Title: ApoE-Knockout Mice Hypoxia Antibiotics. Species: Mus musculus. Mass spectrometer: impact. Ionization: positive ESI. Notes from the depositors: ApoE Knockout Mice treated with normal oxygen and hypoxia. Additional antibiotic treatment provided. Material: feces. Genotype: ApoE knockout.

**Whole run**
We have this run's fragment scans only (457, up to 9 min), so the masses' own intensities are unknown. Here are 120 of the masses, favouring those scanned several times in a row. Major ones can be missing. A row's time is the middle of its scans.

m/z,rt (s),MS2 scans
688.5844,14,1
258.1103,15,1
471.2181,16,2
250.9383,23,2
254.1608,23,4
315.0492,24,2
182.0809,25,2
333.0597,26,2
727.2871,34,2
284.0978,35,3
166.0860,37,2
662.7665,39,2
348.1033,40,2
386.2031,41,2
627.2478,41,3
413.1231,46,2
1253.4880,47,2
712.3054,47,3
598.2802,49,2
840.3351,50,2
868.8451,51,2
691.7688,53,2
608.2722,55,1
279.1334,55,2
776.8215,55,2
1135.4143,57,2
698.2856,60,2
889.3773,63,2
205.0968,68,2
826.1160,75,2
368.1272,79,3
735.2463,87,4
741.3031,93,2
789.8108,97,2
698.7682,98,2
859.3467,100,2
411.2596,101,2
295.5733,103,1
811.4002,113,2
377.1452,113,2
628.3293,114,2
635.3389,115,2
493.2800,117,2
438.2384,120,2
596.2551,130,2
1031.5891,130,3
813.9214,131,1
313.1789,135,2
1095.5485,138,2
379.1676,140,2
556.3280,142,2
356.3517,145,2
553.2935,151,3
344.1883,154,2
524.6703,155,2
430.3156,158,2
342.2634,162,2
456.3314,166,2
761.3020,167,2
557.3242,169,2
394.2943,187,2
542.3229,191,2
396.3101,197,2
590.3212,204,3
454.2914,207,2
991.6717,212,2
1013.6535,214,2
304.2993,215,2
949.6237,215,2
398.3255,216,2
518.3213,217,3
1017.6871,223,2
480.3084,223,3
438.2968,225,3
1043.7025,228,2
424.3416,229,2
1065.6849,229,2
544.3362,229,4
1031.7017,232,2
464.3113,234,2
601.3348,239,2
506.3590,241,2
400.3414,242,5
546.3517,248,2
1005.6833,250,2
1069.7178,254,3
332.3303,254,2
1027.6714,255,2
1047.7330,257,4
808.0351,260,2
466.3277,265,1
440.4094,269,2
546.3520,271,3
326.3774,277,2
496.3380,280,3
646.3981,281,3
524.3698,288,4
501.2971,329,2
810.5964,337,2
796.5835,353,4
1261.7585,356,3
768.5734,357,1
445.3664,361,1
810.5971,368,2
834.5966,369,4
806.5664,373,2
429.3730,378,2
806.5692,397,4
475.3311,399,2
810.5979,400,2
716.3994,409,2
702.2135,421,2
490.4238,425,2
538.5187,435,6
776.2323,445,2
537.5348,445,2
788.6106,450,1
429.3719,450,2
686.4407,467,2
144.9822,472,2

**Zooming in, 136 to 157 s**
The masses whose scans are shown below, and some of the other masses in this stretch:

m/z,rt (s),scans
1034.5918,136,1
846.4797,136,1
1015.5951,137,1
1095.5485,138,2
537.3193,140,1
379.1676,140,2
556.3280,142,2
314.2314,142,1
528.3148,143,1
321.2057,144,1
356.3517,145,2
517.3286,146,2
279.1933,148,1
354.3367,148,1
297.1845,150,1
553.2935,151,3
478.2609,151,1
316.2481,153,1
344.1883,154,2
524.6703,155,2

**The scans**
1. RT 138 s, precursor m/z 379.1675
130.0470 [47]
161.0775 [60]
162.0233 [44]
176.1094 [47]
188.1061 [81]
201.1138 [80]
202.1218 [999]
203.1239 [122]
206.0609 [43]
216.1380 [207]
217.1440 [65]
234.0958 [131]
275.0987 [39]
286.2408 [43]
Ion C19H27N2O4S+, likely [M+H]+ of C19H26N2O4S; structure open. This scan alone may not settle the call. Estimated probability 0.73.
Peak formulas, by exact mass:
  216.1380 = C14H18NO+
  202.1218 = C13H16NO+
  188.1061 = C12H14NO+
  176.1094 = C8H18NOS+

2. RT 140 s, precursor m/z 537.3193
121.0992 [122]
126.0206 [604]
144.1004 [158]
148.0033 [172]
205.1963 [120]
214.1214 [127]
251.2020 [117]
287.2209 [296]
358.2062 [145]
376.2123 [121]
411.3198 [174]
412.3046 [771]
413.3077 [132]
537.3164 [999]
Ion C25H49N2O8S+, likely [M+H]+ of C25H48N2O8S; structure open. Estimated probability 0.88.
Possible structures for C25H48N2O8S [M+H]+ (probability):
  C[N+](C)(C)CC(CC(=O)[O-])OC(=O)CCCCCCCCCCCCCCC(=O)NCCS(=O)(=O)O (in silico): 0.22
  not listed: 0.78
Peak formulas, by exact mass:
  537.3164 = C25H49N2O8S+ precursor
  412.3046 = C23H42NO5+
  411.3198 = C23H43N2O4+
  376.2123 = C18H34NO5S+
  358.2062 = C17H30N2O6+•
  287.2209 = C16H31O4+
  214.1214 = C14H16NO+
  144.1004 = C7H14NO2+

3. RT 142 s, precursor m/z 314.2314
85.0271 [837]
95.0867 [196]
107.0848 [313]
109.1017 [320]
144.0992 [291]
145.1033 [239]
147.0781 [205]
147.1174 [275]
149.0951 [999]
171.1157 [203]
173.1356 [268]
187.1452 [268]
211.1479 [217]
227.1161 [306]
Ion formula probably C17H32NO4+.

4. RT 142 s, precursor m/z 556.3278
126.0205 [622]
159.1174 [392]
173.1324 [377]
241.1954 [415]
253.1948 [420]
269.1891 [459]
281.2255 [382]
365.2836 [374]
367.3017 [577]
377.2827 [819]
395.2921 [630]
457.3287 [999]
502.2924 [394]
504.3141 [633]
Ion C29H50NO7S+, likely [M+H]+ of C29H49NO7S; structure open. Estimated probability 0.70.
Possible structures for C29H49NO7S [M+H]+ (probability):
  CC(=CCCC(C)C1CCC2C3C(O)C(O)C4CC(O)CCC4(C)C3CCC12C)C(=O)NCCS(=O)(=O)O (in silico): 0.07
  CC(CCCC(C)C1CCC2C3C(O)CC4CC(O)CCC4(C)C3CC(=O)C12C)C(=O)NCCS(=O)(=O)O (in silico): 0.03
  not listed: 0.90
Peak formulas, by exact mass:
  502.2924 = C26H46O7S+•
  457.3287 = C29H45O4+
  395.2921 = C27H39O2+
  377.2827 = C27H37O+
  367.3017 = C23H43OS+
  281.2255 = C21H29+
  269.1891 = C19H25O+
  253.1948 = C19H25+
  241.1954 = C18H25+
  173.1324 = C13H17+
  126.0205 = C2H8NO3S+

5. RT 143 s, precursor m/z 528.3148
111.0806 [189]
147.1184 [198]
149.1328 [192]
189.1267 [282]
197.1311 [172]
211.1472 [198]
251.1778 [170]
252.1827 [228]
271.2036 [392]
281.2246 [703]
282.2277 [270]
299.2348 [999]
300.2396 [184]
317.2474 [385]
Ion formula probably C27H46NO9+. Estimated probability 0.69.
Possible structures for C27H42O9 [M+NH4]+ (probability):
  17alpha-hydroxypregnanolone glucuronide, CC(=O)C1(O)CCC2C3CCC4CC(OC5OC(C(=O)O)C(O)C(O)C5O)CCC4(C)C3CCC21C: 0.14
  not listed: 0.86
Peak formulas, by exact mass:
  317.2474 = C21H33O2+
  299.2348 = C21H31O+
  281.2246 = C21H29+
  271.2036 = C19H27O+
  251.1778 = C19H23+
  211.1472 = C16H19+
  197.1311 = C15H17+
  189.1267 = C13H17O+
  149.1328 = C11H17+
  111.0806 = C7H11O+

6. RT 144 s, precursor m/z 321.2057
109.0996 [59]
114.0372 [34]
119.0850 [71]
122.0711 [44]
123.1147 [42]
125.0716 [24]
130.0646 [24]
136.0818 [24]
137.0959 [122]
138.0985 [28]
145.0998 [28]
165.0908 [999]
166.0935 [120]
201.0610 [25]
[M+H]+ of C19H28O4; best candidate, uncertain: 5'-Carboxy-alpha-chromanol, Cc1c(C)c2c(c(C)c1O)CCC(C)(CCCC(C)C(=O)O)O2. This scan alone may not settle the call. Estimated probability 0.62.
Possible structures for C19H28O4 [M+H]+ (probability):
  5'-Carboxy-alpha-chromanol, Cc1c(C)c2c(c(C)c1O)CCC(C)(CCCC(C)C(=O)O)O2: 0.62
  Cc1c(C)c2c(c(C)c1O)CCC(C)(CCC(=O)OC(C)C)O2: 0.06
  not listed: 0.32
Peak formulas, by exact mass:
  165.0908 = C10H13O2+
  137.0959 = C9H13O+
  119.0850 = C9H11+

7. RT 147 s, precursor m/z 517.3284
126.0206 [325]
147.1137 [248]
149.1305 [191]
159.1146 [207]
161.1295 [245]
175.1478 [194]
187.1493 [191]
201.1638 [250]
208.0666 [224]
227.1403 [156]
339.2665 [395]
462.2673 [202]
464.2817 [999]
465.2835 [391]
Ion C26H49N2O6S+, likely [M+NH4]+ of C26H45NO6S; structure open. Estimated probability 0.72.
Possible structures for C26H45NO6S [M+NH4]+ (probability):
  Taurodeoxycholic acid, CC(CCC(=O)NCCS(=O)(=O)O)C1CCC2C3CCC4CC(O)CCC4(C)C3CC(O)C12C: 0.28
  CC(CCC(=O)NCCS(=O)(=O)O)C1CCC2C1C(C)CC1C2C(O)CC2CC(O)CCC21C: 0.12
  CC(CCC(=O)NCCS(=O)(=O)O)C1CCC2C3C(O)CC4C(O)CCCC4(C)C3CCC12C: 0.09
  not listed: 0.51
Peak formulas, by exact mass:
  464.2817 = C26H42NO4S+ loss of 2 H2O + NH3
  339.2665 = C24H35O+
  208.0666 = C10H12N2OS+•
  201.1638 = C15H21+
  175.1478 = C13H19+

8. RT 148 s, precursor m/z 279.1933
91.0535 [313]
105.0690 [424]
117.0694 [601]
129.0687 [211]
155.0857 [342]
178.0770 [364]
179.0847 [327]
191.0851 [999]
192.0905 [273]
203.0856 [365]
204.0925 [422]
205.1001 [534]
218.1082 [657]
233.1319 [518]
Low-mass fragments fit 117.0694 C9H9+, 105.0690 C8H9+, 91.0535 C7H7+. No formula scored well. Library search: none.

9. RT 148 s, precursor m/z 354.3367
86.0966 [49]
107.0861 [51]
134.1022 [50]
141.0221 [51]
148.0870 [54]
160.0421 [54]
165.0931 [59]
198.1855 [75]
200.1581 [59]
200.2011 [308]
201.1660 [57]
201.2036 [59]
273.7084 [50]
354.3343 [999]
Ion formula probably C22H44NO2+.

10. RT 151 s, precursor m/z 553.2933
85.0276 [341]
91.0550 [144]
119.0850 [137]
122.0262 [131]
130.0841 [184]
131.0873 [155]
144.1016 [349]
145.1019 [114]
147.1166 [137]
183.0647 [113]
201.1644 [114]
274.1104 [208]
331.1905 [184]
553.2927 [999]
Low-mass fragments fit 147.1166 C11H15+, 144.1016 C7H14NO2+, 119.0850 C9H11+, 85.0276 C4H5O2+. No formula scored well. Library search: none.

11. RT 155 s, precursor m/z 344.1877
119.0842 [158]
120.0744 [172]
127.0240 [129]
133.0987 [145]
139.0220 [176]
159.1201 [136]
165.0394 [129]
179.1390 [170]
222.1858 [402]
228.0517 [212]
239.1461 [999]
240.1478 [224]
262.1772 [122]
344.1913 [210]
Ion formula probably C17H30NO4S+. This scan alone may not settle the call.

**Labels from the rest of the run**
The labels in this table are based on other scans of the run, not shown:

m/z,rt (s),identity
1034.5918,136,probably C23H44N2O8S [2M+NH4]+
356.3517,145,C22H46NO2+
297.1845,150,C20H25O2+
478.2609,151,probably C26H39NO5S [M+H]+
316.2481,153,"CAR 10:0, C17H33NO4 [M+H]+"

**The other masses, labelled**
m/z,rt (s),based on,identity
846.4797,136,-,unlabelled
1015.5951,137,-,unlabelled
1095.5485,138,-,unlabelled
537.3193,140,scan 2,probably C25H48N2O8S [M+H]+
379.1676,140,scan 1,probably C19H26N2O4S [M+H]+
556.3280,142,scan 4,probably C29H49NO7S [M+H]+
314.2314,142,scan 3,tentatively C17H32NO4+
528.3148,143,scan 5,tentatively C27H46NO9+
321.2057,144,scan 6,"tentatively 5'-Carboxy-alpha-chromanol, C19H28O4 [M+H]+"
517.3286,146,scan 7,probably C26H45NO6S [M+NH4]+
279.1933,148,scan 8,unlabelled
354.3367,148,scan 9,tentatively C22H44NO2+
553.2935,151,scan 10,unlabelled
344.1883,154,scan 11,tentatively C17H30NO4S+
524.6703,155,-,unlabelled